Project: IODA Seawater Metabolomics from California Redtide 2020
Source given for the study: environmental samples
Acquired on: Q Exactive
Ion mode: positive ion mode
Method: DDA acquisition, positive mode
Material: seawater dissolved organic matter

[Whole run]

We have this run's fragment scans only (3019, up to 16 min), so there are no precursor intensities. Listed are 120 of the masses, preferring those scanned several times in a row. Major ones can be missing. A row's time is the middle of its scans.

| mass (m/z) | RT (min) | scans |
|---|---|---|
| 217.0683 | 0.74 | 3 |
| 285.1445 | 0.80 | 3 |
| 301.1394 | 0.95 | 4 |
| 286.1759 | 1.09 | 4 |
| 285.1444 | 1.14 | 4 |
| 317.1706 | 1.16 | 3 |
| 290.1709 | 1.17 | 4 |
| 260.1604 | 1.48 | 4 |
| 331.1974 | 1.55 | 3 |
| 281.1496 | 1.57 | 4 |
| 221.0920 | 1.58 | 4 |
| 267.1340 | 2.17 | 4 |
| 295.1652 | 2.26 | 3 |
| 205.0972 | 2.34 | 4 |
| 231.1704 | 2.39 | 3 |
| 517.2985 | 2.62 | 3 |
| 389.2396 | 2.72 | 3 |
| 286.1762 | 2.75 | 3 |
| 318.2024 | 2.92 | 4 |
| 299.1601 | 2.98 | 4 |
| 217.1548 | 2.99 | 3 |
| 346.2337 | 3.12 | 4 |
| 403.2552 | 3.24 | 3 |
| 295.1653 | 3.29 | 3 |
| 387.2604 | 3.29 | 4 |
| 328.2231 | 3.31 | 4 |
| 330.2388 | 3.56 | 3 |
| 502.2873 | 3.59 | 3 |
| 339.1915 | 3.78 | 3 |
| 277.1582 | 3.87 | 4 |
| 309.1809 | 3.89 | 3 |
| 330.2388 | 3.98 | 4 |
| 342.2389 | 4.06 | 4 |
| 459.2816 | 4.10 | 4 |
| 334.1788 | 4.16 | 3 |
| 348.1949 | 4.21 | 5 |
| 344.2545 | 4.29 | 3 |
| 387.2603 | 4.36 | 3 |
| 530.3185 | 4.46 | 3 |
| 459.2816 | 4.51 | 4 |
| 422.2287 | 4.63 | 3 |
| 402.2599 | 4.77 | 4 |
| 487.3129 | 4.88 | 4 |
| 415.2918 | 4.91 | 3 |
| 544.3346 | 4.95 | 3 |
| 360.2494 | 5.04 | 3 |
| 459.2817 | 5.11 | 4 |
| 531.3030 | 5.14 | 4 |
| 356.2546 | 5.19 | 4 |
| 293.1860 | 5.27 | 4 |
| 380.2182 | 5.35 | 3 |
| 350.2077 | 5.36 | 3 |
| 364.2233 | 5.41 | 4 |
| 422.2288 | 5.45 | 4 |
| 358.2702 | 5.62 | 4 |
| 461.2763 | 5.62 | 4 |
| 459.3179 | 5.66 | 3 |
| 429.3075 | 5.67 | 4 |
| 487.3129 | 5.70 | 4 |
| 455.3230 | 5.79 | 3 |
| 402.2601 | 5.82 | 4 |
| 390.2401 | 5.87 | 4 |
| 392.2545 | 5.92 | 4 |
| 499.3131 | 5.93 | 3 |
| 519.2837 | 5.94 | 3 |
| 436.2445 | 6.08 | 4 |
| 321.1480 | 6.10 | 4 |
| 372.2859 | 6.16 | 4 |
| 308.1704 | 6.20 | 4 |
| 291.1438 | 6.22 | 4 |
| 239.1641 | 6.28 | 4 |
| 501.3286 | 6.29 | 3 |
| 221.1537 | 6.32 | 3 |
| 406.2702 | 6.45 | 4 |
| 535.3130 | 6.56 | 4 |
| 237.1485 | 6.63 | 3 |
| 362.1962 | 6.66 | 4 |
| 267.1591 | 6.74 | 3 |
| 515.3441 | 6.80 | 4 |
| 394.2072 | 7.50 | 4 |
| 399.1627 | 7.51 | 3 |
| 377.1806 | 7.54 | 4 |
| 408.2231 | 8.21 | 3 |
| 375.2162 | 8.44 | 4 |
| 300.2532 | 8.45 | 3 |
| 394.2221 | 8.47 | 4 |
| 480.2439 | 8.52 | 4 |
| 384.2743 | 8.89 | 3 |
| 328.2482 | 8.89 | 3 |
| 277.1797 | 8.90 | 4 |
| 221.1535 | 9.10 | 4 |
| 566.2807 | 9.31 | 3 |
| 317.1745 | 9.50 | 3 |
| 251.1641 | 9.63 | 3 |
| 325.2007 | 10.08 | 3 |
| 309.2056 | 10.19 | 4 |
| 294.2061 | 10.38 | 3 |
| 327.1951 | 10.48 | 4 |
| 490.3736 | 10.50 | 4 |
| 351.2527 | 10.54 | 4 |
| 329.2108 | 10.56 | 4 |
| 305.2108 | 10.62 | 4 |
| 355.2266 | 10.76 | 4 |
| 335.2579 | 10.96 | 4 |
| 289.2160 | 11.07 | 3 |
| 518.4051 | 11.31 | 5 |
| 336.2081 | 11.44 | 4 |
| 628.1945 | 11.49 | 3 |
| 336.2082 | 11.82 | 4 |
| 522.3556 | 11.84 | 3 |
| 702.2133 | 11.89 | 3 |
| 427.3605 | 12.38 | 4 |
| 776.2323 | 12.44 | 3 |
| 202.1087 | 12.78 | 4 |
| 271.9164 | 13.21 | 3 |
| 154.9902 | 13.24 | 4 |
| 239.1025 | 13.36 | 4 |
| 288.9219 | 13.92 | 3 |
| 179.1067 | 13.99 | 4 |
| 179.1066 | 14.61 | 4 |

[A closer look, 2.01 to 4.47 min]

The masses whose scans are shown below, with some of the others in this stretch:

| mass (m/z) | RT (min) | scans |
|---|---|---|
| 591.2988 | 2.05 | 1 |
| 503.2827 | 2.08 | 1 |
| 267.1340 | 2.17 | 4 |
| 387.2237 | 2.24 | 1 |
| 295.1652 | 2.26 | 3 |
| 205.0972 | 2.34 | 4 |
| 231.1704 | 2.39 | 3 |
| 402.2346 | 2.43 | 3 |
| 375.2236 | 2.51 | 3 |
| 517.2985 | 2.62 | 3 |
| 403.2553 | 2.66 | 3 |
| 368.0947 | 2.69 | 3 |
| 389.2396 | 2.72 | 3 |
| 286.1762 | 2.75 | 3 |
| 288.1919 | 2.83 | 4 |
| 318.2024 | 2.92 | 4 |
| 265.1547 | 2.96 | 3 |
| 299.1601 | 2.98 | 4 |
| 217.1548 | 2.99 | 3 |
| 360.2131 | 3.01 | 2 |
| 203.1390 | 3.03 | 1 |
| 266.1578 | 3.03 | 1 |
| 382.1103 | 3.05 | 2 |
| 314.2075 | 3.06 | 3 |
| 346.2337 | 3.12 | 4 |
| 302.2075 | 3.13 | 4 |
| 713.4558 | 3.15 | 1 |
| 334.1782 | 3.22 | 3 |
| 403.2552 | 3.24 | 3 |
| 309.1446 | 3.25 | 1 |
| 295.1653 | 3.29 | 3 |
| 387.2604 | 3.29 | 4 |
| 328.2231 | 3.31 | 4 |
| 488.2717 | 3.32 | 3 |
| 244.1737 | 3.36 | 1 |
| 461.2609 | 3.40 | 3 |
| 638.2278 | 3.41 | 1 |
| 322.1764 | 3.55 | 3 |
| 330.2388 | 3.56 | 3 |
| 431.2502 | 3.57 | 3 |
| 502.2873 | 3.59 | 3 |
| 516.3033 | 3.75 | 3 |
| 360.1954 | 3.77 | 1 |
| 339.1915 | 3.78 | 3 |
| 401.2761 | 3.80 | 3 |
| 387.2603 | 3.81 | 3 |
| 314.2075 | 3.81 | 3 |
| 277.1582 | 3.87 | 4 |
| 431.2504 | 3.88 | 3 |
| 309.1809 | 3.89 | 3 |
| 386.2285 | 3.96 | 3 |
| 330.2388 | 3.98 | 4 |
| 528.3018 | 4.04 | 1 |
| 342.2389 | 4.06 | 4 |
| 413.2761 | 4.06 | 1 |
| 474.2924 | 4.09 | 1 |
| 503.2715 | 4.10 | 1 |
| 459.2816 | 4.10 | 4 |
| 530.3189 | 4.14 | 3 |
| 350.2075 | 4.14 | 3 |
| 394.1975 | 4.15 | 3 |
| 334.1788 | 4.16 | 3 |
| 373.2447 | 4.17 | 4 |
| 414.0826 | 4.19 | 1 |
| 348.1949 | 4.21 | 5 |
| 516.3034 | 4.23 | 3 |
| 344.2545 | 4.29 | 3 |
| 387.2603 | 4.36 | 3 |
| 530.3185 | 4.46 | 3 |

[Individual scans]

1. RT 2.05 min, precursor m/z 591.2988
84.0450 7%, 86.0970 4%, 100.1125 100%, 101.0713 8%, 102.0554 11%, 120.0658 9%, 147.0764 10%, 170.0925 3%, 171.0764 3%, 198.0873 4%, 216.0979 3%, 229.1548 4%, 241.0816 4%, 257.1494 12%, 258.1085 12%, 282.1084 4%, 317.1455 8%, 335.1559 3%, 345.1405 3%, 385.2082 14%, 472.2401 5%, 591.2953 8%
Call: Formula candidates: C24H43N6O11+, score 0.52. If right, neutral C24H42N6O11, [M+H]+. Under C24H43N6O11+: assigned product ions: 472.2401 C20H34N5O8+, 282.1084 C12H16N3O5+, 258.1085 C10H16N3O5+, 257.1494 C12H21N2O4+, 229.1548 C11H21N2O3+, 198.0873 C8H12N3O3+, 147.0764 C5H11N2O3+, 120.0658 C4H10NO3+, 102.0554 C4H8NO2+, 101.0713 C4H9N2O+, 100.1125 C6H14N+, 84.0450 C4H6NO+. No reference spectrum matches.

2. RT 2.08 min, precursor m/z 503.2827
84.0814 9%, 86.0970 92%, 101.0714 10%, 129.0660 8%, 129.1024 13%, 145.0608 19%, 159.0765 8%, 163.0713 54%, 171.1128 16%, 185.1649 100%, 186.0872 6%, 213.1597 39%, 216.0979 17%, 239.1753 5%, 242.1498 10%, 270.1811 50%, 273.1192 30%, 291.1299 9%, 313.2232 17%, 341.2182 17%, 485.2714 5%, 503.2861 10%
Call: Likely formula C21H38N6O8 ([M+H]+, ion C21H39N6O8+).
Peak formulas, by exact mass:
- 503.2861 = C21H39N6O8+ (precursor)
- 485.2714 = C21H37N6O7+ loss of H2O
- 313.2232 = C15H29N4O3+
- 291.1299 = C10H19N4O6+
- 273.1192 = C10H17N4O5+
- 270.1811 = C13H24N3O3+
- 242.1498 = C11H20N3O3+
- 239.1753 = C13H23N2O2+
- 216.0979 = C8H14N3O4+
- 213.1597 = C11H21N2O2+
- 186.0872 = C7H12N3O3+
- 185.1649 = C10H21N2O+
- 171.1128 = C8H15N2O2+
- 163.0713 = C5H11N2O4+
- 159.0765 = C6H11N2O3+
- 145.0608 = C5H9N2O3+
- 129.1024 = C6H13N2O+
- 129.0660 = C5H9N2O2+
- 101.0714 = C4H9N2O+
- 86.0970 = C5H12N+
- 84.0814 = C5H10N+

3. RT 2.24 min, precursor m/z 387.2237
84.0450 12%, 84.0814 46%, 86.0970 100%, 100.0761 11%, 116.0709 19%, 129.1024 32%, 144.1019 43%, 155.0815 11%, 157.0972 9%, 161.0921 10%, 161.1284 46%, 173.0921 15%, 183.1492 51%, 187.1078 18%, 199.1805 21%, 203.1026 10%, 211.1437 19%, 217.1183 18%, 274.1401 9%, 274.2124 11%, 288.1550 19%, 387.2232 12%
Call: Likely formula C17H30N4O6 ([M+H]+, ion C17H31N4O6+).
Peak formulas, by exact mass:
- 387.2232 = C17H31N4O6+ (precursor)
- 288.1550 = C12H22N3O5+ loss of C5H9NO
- 274.2124 = C13H28N3O3+
- 274.1401 = C11H20N3O5+
- 217.1183 = C9H17N2O4+
- 211.1437 = C11H19N2O2+
- 203.1026 = C8H15N2O4+
- 199.1805 = C11H23N2O+
- 187.1078 = C8H15N2O3+
- 183.1492 = C10H19N2O+
- 173.0921 = C7H13N2O3+
- 161.1284 = C7H17N2O2+
- 161.0921 = C6H13N2O3+
- 157.0972 = C7H13N2O2+
- 155.0815 = C7H11N2O2+
- 144.1019 = C7H14NO2+
- 129.1024 = C6H13N2O+
- 116.0709 = C5H10NO2+
- 100.0761 = C5H10NO+
- 86.0970 = C5H12N+
- 84.0814 = C5H10N+
- 84.0450 = C4H6NO+

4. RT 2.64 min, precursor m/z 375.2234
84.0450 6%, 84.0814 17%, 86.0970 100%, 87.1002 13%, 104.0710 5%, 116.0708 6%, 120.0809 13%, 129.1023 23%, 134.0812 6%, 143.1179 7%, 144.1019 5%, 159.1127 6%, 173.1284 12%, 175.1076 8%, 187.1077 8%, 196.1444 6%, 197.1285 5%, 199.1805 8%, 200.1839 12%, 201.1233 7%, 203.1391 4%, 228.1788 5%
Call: Likely formula C16H30N4O6 ([M+H]+, ion C16H31N4O6+). A better scan would help confirm this.
Peak formulas, by exact mass:
- 203.1391 = C9H19N2O3+
- 201.1233 = C9H17N2O3+
- 199.1805 = C11H23N2O+
- 197.1285 = C10H17N2O2+
- 196.1444 = C10H18N3O+
- 187.1077 = C8H15N2O3+
- 175.1076 = C7H15N2O3+
- 173.1284 = C8H17N2O2+
- 159.1127 = C7H15N2O2+
- 144.1019 = C7H14NO2+
- 143.1179 = C7H15N2O+
- 134.0812 = C5H12NO3+
- 129.1023 = C6H13N2O+
- 120.0809 = C8H10N+
- 116.0708 = C5H10NO2+
- 104.0710 = C4H10NO2+
- 86.0970 = C5H12N+
- 84.0814 = C5H10N+
- 84.0450 = C4H6NO+

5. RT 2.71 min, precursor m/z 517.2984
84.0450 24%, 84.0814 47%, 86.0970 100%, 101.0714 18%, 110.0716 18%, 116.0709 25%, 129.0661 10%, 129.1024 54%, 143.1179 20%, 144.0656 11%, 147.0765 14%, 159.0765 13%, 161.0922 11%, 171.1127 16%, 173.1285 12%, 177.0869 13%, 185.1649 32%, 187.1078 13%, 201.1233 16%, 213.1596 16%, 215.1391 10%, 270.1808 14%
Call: Likely formula C22H40N6O8 ([M+H]+, ion C22H41N6O8+). A better scan would help confirm this.
Peak formulas, by exact mass:
- 215.1391 = C10H19N2O3+
- 213.1596 = C11H21N2O2+
- 201.1233 = C9H17N2O3+
- 187.1078 = C8H15N2O3+
- 185.1649 = C10H21N2O+
- 177.0869 = C6H13N2O4+
- 173.1285 = C8H17N2O2+
- 171.1127 = C8H15N2O2+
- 161.0922 = C6H13N2O3+
- 159.0765 = C6H11N2O3+
- 147.0765 = C5H11N2O3+
- 144.0656 = C6H10NO3+
- 143.1179 = C7H15N2O+
- 129.1024 = C6H13N2O+
- 129.0661 = C5H9N2O2+
- 116.0709 = C5H10NO2+
- 110.0716 = C5H8N3+
- 101.0714 = C4H9N2O+
- 86.0970 = C5H12N+
- 84.0814 = C5H10N+
- 84.0450 = C4H6NO+

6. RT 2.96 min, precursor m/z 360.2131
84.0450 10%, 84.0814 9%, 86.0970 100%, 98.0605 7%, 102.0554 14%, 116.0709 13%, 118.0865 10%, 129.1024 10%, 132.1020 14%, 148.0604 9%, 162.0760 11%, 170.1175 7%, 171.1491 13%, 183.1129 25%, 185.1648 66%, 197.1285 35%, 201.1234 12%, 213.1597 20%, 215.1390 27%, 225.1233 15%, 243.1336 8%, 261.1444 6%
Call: Likely formula C16H29N3O6 ([M+H]+, ion C16H30N3O6+).
Ranked candidates for C16H29N3O6 [M+H]+:
- Glu-Leu-Val, CC(C)CC(NC(=O)C(N)CCC(=O)O)C(=O)NC(C(=O)O)C(C)C (7%)
- Leu-Glu-Val, CC(C)CC(N)C(=O)NC(CCC(=O)O)C(=O)NC(C(=O)O)C(C)C (4%)
- Glu-Ile-Val, CCC(C)C(NC(=O)C(N)CCC(=O)O)C(=O)NC(C(=O)O)C(C)C (3%)
- not listed (86%)
Peak formulas, by exact mass:
- 261.1444 = C11H21N2O5+ loss of C5H9NO
- 243.1336 = C11H19N2O4+
- 225.1233 = C11H17N2O3+
- 215.1390 = C10H19N2O3+
- 213.1597 = C11H21N2O2+
- 201.1234 = C9H17N2O3+
- 197.1285 = C10H17N2O2+
- 185.1648 = C10H21N2O+
- 183.1129 = C9H15N2O2+
- 171.1491 = C9H19N2O+
- 170.1175 = C9H16NO2+
- 162.0760 = C6H12NO4+
- 148.0604 = C5H10NO4+
- 132.1020 = C6H14NO2+
- 129.1024 = C6H13N2O+
- 118.0865 = C5H12NO2+
- 116.0709 = C5H10NO2+
- 102.0554 = C4H8NO2+
- 98.0605 = C5H8NO+
- 86.0970 = C5H12N+
- 84.0814 = C5H10N+
- 84.0450 = C4H6NO+

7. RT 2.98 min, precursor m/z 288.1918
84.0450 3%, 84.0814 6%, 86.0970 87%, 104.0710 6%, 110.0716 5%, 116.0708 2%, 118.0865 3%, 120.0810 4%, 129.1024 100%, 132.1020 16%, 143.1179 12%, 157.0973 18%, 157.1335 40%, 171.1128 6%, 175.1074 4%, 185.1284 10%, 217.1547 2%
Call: Likely formula C13H25N3O4 ([M+H]+, ion C13H26N3O4+).
Ranked candidates for C13H25N3O4 [M+H]+:
- Gly-Val-Leu, CC(C)CC(NC(=O)C(NC(=O)CN)C(C)C)C(=O)O (10%)
- Gly-Leu-Val, CC(C)CC(NC(=O)CN)C(=O)NC(C(=O)O)C(C)C (8%)
- Leu-Gly-Val, CC(C)CC(N)C(=O)NCC(=O)NC(C(=O)O)C(C)C (7%)
- Gly-Ile-Val, CCC(C)C(NC(=O)CN)C(=O)NC(C(=O)O)C(C)C (6%)
- Gly-Val-Ile, CCC(C)C(NC(=O)C(NC(=O)CN)C(C)C)C(=O)O (5%)
- not listed (64%)
Peak formulas, by exact mass:
- 185.1284 = C9H17N2O2+
- 171.1128 = C8H15N2O2+
- 157.1335 = C8H17N2O+
- 157.0973 = C7H13N2O2+
- 143.1179 = C7H15N2O+
- 132.1020 = C6H14NO2+
- 129.1024 = C6H13N2O+
- 110.0716 = C5H8N3+
- 104.0710 = C4H10NO2+
- 86.0970 = C5H12N+
- 84.0814 = C5H10N+

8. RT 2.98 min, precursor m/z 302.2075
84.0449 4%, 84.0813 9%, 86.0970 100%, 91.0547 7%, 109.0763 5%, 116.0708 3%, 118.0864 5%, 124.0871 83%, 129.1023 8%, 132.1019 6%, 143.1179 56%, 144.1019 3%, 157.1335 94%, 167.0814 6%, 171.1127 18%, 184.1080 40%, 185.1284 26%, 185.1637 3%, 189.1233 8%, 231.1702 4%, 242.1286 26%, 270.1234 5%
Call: Likely formula C14H27N3O4 ([M+H]+, ion C14H28N3O4+).
Ranked candidates for C14H27N3O4 [M+H]+:
- Ala-Val-Leu, CC(C)CC(NC(=O)C(NC(=O)C(C)N)C(C)C)C(=O)O (9%)
- Ala-Val-Ile, CCC(C)C(NC(=O)C(NC(=O)C(C)N)C(C)C)C(=O)O (6%)
- not listed (85%)
Peak formulas, by exact mass:
- 189.1233 = C8H17N2O3+
- 185.1284 = C9H17N2O2+
- 184.1080 = C8H14N3O2+
- 171.1127 = C8H15N2O2+
- 157.1335 = C8H17N2O+
- 143.1179 = C7H15N2O+
- 132.1019 = C6H14NO2+
- 129.1023 = C6H13N2O+
- 124.0871 = C6H10N3+
- 118.0864 = C5H12NO2+
- 109.0763 = C6H9N2+
- 91.0547 = C7H7+
- 86.0970 = C5H12N+
- 84.0813 = C5H10N+
- 84.0449 = C4H6NO+

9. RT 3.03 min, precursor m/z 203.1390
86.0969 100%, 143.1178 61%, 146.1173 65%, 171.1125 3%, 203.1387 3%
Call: Tentatively methyl (2S)-2-[(2-aminoacetyl)amino]-4-methylpentanoate, COC(=O)C(CC(C)C)NC(=O)CN or a related isomer (C9H18N2O3, [M+H]+). Likely class: Carboxylic acids and derivatives.
Peak formulas, by exact mass:
- 203.1387 = C9H19N2O3+ (precursor)
- 146.1173 = C7H16NO2+ loss of C2H3NO
- 143.1178 = C7H15N2O+ loss of C2H4O2
- 86.0969 = C5H12N+

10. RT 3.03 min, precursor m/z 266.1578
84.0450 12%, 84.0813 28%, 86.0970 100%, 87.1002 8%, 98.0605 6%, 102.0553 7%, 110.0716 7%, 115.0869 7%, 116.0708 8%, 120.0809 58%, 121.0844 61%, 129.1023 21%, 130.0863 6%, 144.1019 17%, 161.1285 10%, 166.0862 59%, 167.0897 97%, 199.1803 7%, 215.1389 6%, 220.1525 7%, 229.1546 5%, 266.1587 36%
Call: [M+H]+ of C14H20N2O3; probably Phenylalanylvaline, CC(C)C(NC(=O)C(N)Cc1ccccc1)C(=O)O or a near isomer. What was isolated is the M+1 isotope of that ion.

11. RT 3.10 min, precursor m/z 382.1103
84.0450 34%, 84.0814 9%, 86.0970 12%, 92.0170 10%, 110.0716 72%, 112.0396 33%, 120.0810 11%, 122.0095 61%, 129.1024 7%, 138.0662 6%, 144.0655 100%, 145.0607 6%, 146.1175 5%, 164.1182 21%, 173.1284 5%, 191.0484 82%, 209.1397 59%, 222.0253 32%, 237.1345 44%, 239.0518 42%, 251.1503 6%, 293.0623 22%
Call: Tentative composition C13H24N3O6S2+.
Peak formulas, by exact mass:
- 293.0623 = C10H17N2O4S2+ loss of C3H7NO2
- 251.1503 = C11H23O6+
- 239.0518 = C7H15N2O3S2+
- 237.1345 = C10H21O6+
- 222.0253 = C7H12NO3S2+
- 191.0484 = C6H11N2O3S+
- 173.1284 = C8H17N2O2+
- 164.1182 = C9H14N3+
- 146.1175 = C7H16NO2+
- 145.0607 = C5H9N2O3+
- 144.0655 = C6H10NO3+
- 138.0662 = C6H8N3O+
- 129.1024 = C6H13N2O+
- 120.0810 = C8H10N+
- 112.0396 = C5H6NO2+
- 110.0716 = C5H8N3+
- 92.0170 = C2H6NOS+
- 86.0970 = C5H12N+
- 84.0814 = C5H10N+
- 84.0450 = C4H6NO+

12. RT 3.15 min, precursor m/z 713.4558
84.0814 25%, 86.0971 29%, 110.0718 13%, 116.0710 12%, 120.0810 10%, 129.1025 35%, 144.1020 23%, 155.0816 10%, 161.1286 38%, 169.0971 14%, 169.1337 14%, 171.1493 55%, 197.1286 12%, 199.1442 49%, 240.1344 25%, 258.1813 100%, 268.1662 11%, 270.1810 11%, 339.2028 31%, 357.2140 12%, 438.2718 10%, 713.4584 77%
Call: By mass alone: 171.1493 C9H19N2O+, 169.1337 C9H17N2O+, 169.0971 C8H13N2O2+, 161.1286 C7H17N2O2+, 155.0816 C7H11N2O2+, 144.1020 C7H14NO2+, 129.1025 C6H13N2O+, 120.0810 C8H10N+, 116.0710 C5H10NO2+, 110.0718 C5H8N3+, 86.0971 C5H12N+, 84.0814 C5H10N+. Possible markers: 86.0971 (leucine or isoleucine immonium), 84.0814 (lysine or pipecolate immonium). Formula: undetermined. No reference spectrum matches.

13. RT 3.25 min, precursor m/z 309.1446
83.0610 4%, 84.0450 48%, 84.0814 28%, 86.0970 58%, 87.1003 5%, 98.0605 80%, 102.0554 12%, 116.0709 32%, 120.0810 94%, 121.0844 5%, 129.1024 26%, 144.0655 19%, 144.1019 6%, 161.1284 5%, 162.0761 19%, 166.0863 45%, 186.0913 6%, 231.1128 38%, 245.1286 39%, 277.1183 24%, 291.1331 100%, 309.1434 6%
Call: Likely formula C15H20N2O5 ([M+H]+, ion C15H21N2O5+). Likely class: Carboxylic acids and derivatives.
Peak formulas, by exact mass:
- 309.1434 = C15H21N2O5+ (precursor)
- 277.1183 = C14H17N2O4+ loss of CH4O
- 245.1286 = C14H17N2O2+ loss of CH2O2 + H2O
- 231.1128 = C13H15N2O2+ loss of C2H6O3
- 186.0913 = C12H12NO+
- 166.0863 = C9H12NO2+
- 162.0761 = C6H12NO4+
- 161.1284 = C7H17N2O2+
- 144.1019 = C7H14NO2+
- 144.0655 = C6H10NO3+
- 129.1024 = C6H13N2O+
- 120.0810 = C8H10N+
- 116.0709 = C5H10NO2+
- 102.0554 = C4H8NO2+
- 98.0605 = C5H8NO+
- 86.0970 = C5H12N+
- 84.0814 = C5H10N+
- 84.0450 = C4H6NO+
- 83.0610 = C4H7N2+

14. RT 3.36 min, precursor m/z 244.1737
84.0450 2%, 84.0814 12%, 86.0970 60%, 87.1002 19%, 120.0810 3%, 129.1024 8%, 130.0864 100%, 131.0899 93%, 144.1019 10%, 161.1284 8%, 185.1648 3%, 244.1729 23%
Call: Likely formula C12H22N2O3 ([M+H]+, ion C12H23N2O3+). What was isolated is the M+1 isotope of that ion.

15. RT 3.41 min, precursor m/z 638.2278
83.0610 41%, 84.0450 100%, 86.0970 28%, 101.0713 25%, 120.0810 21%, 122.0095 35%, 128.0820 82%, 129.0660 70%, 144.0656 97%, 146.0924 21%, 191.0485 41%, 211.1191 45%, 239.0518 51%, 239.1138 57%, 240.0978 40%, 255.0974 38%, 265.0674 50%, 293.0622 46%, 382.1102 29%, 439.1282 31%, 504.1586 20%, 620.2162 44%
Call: By mass alone: 146.0924 C5H12N3O2+, 144.0656 C6H10NO3+, 129.0660 C5H9N2O2+, 128.0820 C5H10N3O+, 120.0810 C8H10N+, 101.0713 C4H9N2O+, 86.0970 C5H12N+, 84.0450 C4H6NO+, 83.0610 C4H7N2+. Possible markers: 120.0810 (phenylalanine immonium), 86.0970 (leucine or isoleucine immonium), 84.0450 (glutamate or glutamine fragment). Formula candidates: C32H29FN9O5+, score 0.46; C28H34F2N5O10+, score 0.46; C31H36N5O8S+, score 0.09. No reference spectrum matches.

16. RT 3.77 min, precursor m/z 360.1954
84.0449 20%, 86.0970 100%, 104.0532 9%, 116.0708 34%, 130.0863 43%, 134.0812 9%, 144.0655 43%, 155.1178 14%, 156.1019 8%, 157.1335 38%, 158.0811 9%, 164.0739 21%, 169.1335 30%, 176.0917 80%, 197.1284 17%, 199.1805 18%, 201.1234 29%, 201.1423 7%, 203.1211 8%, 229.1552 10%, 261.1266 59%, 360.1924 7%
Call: Tentative composition C16H30N3O4S+. This spectrum alone may not be enough to confirm it.
Peak formulas, by exact mass:
- 360.1924 = C16H30N3O4S+ (precursor)
- 261.1266 = C11H21N2O3S+ loss of C5H9NO
- 229.1552 = C11H21N2O3+
- 203.1211 = C9H19N2OS+
- 201.1423 = C10H21N2S+
- 201.1234 = C9H17N2O3+
- 199.1805 = C11H23N2O+
- 197.1284 = C10H17N2O2+
- 176.0917 = C7H14NO4+
- 169.1335 = C9H17N2O+
- 164.0739 = C6H14NO2S+
- 158.0811 = C7H12NO3+
- 157.1335 = C8H17N2O+
- 156.1019 = C8H14NO2+
- 155.1178 = C8H15N2O+
- 144.0655 = C6H10NO3+
- 134.0812 = C5H12NO3+
- 130.0863 = C6H12NO2+
- 116.0708 = C5H10NO2+
- 104.0532 = C4H10NS+
- 86.0970 = C5H12N+
- 84.0449 = C4H6NO+

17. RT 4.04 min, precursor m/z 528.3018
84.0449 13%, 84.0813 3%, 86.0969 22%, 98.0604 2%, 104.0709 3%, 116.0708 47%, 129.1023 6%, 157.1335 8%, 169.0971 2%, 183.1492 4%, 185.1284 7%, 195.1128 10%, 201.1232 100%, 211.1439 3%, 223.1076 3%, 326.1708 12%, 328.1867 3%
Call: Tentative composition C24H42N5O8+. Another ion of the same compound would help confirm this.
Peak formulas, by exact mass:
- 326.1708 = C15H24N3O5+
- 201.1232 = C9H17N2O3+
- 195.1128 = C10H15N2O2+
- 185.1284 = C9H17N2O2+
- 183.1492 = C10H19N2O+
- 157.1335 = C8H17N2O+
- 129.1023 = C6H13N2O+
- 116.0708 = C5H10NO2+
- 86.0969 = C5H12N+
- 84.0449 = C4H6NO+

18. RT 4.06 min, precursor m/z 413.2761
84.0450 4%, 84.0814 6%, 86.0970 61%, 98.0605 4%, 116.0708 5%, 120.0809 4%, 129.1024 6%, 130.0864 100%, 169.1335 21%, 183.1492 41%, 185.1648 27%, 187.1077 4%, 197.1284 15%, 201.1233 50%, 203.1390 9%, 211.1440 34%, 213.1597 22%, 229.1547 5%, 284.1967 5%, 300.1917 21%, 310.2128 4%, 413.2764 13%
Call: Tentative composition C20H37N4O5+.
Peak formulas, by exact mass:
- 413.2764 = C20H37N4O5+ (precursor)
- 300.1917 = C14H26N3O4+
- 284.1967 = C14H26N3O3+
- 229.1547 = C11H21N2O3+
- 213.1597 = C11H21N2O2+
- 211.1440 = C11H19N2O2+
- 203.1390 = C9H19N2O3+
- 201.1233 = C9H17N2O3+
- 197.1284 = C10H17N2O2+
- 185.1648 = C10H21N2O+
- 183.1492 = C10H19N2O+
- 169.1335 = C9H17N2O+
- 130.0864 = C6H12NO2+
- 129.1024 = C6H13N2O+
- 120.0809 = C8H10N+
- 116.0708 = C5H10NO2+
- 86.0970 = C5H12N+
- 84.0814 = C5H10N+
- 84.0450 = C4H6NO+

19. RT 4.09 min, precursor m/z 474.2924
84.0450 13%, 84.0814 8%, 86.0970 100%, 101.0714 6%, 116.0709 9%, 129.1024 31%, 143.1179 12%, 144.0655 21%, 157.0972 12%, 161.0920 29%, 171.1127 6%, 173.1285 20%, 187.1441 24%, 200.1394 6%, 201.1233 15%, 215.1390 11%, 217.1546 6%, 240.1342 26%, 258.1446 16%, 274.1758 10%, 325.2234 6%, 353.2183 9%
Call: Likely formula C21H39N5O7 ([M+H]+, ion C21H40N5O7+). A better scan would help confirm this.
Peak formulas, by exact mass:
- 353.2183 = C17H29N4O4+
- 274.1758 = C12H24N3O4+
- 258.1446 = C11H20N3O4+
- 240.1342 = C11H18N3O3+
- 217.1546 = C10H21N2O3+
- 215.1390 = C10H19N2O3+
- 201.1233 = C9H17N2O3+
- 200.1394 = C9H18N3O2+
- 187.1441 = C9H19N2O2+
- 173.1285 = C8H17N2O2+
- 171.1127 = C8H15N2O2+
- 161.0920 = C6H13N2O3+
- 157.0972 = C7H13N2O2+
- 144.0655 = C6H10NO3+
- 143.1179 = C7H15N2O+
- 129.1024 = C6H13N2O+
- 116.0709 = C5H10NO2+
- 101.0714 = C4H9N2O+
- 86.0970 = C5H12N+
- 84.0814 = C5H10N+
- 84.0450 = C4H6NO+

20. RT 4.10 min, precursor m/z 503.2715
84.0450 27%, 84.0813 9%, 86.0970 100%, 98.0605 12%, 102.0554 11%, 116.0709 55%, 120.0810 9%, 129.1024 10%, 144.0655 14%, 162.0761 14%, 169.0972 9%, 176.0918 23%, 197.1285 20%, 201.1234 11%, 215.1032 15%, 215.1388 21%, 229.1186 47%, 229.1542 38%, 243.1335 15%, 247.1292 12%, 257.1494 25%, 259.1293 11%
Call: Likely formula C22H38N4O9 ([M+H]+, ion C22H39N4O9+). A better scan would help confirm this.
Ranked candidates for C22H38N4O9 [M+H]+:
- CC(C)CC(N)C(=O)NC(CCC(=O)O)C(=O)NC(CCC(=O)O)C(=O)NC(CC(C)C)C(=O)O (24%)
- not listed (76%)
Peak formulas, by exact mass:
- 259.1293 = C11H19N2O5+
- 257.1494 = C12H21N2O4+
- 247.1292 = C10H19N2O5+
- 243.1335 = C11H19N2O4+
- 229.1542 = C11H21N2O3+
- 229.1186 = C10H17N2O4+
- 215.1388 = C10H19N2O3+
- 215.1032 = C9H15N2O4+
- 201.1234 = C9H17N2O3+
- 197.1285 = C10H17N2O2+
- 176.0918 = C7H14NO4+
- 169.0972 = C8H13N2O2+
- 162.0761 = C6H12NO4+
- 144.0655 = C6H10NO3+
- 129.1024 = C6H13N2O+
- 120.0810 = C8H10N+
- 116.0709 = C5H10NO2+
- 102.0554 = C4H8NO2+
- 98.0605 = C5H8NO+
- 86.0970 = C5H12N+
- 84.0813 = C5H10N+
- 84.0450 = C4H6NO+

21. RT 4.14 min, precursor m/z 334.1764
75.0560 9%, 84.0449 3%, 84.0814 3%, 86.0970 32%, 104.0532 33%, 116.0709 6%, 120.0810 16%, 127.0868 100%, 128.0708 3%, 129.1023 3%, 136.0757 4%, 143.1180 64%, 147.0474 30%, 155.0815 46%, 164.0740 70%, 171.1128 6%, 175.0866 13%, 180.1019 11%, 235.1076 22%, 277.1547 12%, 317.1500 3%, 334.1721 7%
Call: Tentative composition C17H24N3O4+.
Ranked candidates for C17H23N3O4 [M+H]+:
- COC(=O)C(Cc1ccccc1)NC(=O)C1CCCN1C(=O)CN (in silico) (12%)
- not listed (88%)
Peak formulas, by exact mass:
- 277.1547 = C15H21N2O3+ loss of C2H3NO
- 235.1076 = C12H15N2O3+ loss of C5H9NO
- 180.1019 = C10H14NO2+
- 175.0866 = C10H11N2O+
- 171.1128 = C8H15N2O2+
- 155.0815 = C7H11N2O2+
- 143.1180 = C7H15N2O+
- 136.0757 = C8H10NO+
- 127.0868 = C6H11N2O+
- 120.0810 = C8H10N+
- 116.0709 = C5H10NO2+
- 86.0970 = C5H12N+
- 75.0560 = C2H7N2O+

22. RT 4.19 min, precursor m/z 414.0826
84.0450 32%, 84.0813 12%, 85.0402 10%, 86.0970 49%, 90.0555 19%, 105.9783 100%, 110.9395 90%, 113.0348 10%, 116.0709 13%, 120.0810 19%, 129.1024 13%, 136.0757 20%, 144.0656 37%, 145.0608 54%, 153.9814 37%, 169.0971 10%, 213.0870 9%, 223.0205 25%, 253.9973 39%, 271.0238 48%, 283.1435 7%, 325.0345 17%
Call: Likely formula C13H23N3O6S3 ([M+H]+, ion C13H24N3O6S3+).
Ranked candidates for C13H23N3O6S3 [M+H]+:
- COC(=O)CNC(=O)C(CSSSC)NC(=O)CCC(N)C(=O)OC (in silico) (14%)
- not listed (86%)
Peak formulas, by exact mass:
- 325.0345 = C10H17N2O4S3+ loss of C3H7NO2
- 271.0238 = C7H15N2O3S3+
- 253.9973 = C7H12NO3S3+
- 223.0205 = C6H11N2O3S2+
- 213.0870 = C9H13N2O4+
- 169.0971 = C8H13N2O2+
- 153.9814 = C2H4NO5S+
- 145.0608 = C5H9N2O3+
- 144.0656 = C6H10NO3+
- 136.0757 = C8H10NO+
- 129.1024 = C6H13N2O+
- 120.0810 = C8H10N+
- 116.0709 = C5H10NO2+
- 113.0348 = C4H5N2O2+
- 105.9783 = C2H4NS2+
- 90.0555 = C3H8NO2+
- 86.0970 = C5H12N+
- 85.0402 = C3H5N2O+
- 84.0813 = C5H10N+
- 84.0450 = C4H6NO+

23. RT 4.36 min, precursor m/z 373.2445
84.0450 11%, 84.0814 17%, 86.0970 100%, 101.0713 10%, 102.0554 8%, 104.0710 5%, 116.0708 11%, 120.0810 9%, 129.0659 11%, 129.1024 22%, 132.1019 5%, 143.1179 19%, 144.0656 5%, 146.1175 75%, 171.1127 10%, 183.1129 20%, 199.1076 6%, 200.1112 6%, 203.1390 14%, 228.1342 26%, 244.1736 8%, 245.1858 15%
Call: Likely formula C17H32N4O5 ([M+H]+, ion C17H33N4O5+).
Peak formulas, by exact mass:
- 245.1858 = C12H25N2O3+
- 228.1342 = C10H18N3O3+
- 203.1390 = C9H19N2O3+
- 199.1076 = C9H15N2O3+
- 183.1129 = C9H15N2O2+
- 171.1127 = C8H15N2O2+
- 146.1175 = C7H16NO2+
- 144.0656 = C6H10NO3+
- 143.1179 = C7H15N2O+
- 132.1019 = C6H14NO2+
- 129.1024 = C6H13N2O+
- 129.0659 = C5H9N2O2+
- 120.0810 = C8H10N+
- 116.0708 = C5H10NO2+
- 104.0710 = C4H10NO2+
- 102.0554 = C4H8NO2+
- 101.0713 = C4H9N2O+
- 86.0970 = C5H12N+
- 84.0814 = C5H10N+
- 84.0450 = C4H6NO+

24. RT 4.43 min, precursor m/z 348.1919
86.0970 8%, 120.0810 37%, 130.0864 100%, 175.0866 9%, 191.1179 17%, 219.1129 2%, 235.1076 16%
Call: Likely formula C18H25N3O4 ([M+H]+, ion C18H26N3O4+).
Peak formulas, by exact mass:
- 235.1076 = C12H15N2O3+
- 191.1179 = C11H15N2O+
- 175.0866 = C10H11N2O+
- 130.0864 = C6H12NO2+
- 120.0810 = C8H10N+
- 86.0970 = C5H12N+

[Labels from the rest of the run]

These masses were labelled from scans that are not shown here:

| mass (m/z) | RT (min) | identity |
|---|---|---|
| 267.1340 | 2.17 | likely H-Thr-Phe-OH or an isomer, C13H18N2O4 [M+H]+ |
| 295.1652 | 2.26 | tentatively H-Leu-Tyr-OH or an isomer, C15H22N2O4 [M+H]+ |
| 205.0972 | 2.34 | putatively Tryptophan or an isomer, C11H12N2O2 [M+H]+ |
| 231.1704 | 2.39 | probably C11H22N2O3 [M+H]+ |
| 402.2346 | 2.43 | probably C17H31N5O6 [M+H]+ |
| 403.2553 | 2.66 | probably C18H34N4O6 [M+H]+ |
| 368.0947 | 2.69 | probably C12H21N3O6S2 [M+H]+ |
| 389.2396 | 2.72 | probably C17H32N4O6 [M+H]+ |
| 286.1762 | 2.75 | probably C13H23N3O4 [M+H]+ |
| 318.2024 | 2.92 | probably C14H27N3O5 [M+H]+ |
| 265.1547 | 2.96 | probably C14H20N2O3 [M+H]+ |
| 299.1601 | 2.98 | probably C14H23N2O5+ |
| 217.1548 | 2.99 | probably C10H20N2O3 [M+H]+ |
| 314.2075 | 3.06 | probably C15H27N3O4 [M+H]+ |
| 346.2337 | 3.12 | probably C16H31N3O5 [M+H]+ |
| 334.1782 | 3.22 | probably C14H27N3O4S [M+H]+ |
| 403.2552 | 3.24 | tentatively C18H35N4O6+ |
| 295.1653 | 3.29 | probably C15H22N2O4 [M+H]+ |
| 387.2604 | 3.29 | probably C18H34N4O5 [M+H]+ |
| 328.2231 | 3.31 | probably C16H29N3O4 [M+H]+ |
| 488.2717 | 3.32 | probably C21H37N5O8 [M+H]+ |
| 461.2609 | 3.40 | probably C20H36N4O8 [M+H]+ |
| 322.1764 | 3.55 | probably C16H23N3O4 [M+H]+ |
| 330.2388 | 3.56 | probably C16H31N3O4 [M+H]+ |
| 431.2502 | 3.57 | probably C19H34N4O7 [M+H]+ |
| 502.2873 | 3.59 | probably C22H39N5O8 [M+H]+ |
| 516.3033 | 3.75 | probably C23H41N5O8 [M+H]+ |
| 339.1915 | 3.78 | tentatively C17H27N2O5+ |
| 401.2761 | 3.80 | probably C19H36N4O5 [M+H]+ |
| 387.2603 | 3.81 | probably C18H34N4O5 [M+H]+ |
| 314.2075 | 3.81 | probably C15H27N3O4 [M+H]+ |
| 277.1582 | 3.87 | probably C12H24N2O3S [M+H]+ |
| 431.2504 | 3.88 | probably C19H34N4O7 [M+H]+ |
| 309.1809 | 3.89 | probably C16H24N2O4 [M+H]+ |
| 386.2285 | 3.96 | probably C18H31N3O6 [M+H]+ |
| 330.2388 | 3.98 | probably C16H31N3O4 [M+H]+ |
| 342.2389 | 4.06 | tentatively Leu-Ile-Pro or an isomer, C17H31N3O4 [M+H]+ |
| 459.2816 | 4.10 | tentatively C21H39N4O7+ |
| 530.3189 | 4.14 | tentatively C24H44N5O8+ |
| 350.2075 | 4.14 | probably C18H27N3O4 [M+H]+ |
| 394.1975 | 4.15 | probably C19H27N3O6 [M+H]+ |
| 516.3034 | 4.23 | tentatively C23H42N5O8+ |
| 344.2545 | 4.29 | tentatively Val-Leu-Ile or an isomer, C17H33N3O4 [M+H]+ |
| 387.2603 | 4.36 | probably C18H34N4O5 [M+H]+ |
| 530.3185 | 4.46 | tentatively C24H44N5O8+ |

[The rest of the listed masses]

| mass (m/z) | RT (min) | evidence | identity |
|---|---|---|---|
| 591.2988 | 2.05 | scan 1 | unknown |
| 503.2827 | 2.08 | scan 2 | probably C21H38N6O8 [M+H]+ |
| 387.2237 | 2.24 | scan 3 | probably C17H30N4O6 [M+H]+ |
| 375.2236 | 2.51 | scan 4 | probably C16H30N4O6 [M+H]+ |
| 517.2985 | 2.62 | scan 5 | probably C22H40N6O8 [M+H]+ |
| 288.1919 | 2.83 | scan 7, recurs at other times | probably C13H25N3O4 [M+H]+ (perhaps background, or a peak's tail) |
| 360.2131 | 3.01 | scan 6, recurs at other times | probably C16H29N3O6 [M+H]+ (perhaps background, or a peak's tail) |
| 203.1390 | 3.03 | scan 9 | tentatively methyl (2S)-2-[(2-aminoacetyl)amino]-4-methylpentanoate or an isomer, C9H18N2O3 [M+H]+ |
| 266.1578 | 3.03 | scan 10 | perhaps an isotope peak of C14H21N2O3+ |
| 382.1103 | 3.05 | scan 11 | tentatively C13H24N3O6S2+ |
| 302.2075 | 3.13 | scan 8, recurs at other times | probably C14H27N3O4 [M+H]+ (perhaps background, or a peak's tail) |
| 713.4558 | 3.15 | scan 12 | unknown |
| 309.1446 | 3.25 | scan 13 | probably C15H20N2O5 [M+H]+ |
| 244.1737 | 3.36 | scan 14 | perhaps an isotope peak of C12H23N2O3+ |
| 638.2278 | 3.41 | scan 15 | unknown |
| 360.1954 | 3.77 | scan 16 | tentatively C16H30N3O4S+ |
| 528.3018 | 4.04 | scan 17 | tentatively C24H42N5O8+ |
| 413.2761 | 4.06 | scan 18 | tentatively C20H37N4O5+ |
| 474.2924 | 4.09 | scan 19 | probably C21H39N5O7 [M+H]+ |
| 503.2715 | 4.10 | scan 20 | probably C22H38N4O9 [M+H]+ |
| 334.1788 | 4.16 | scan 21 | tentatively C17H24N3O4+ |
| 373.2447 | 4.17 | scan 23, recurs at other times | probably C17H32N4O5 [M+H]+ (perhaps background, or a peak's tail) |
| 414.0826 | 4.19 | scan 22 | probably C13H23N3O6S3 [M+H]+ |
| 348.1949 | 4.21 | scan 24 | probably C18H25N3O4 [M+H]+ |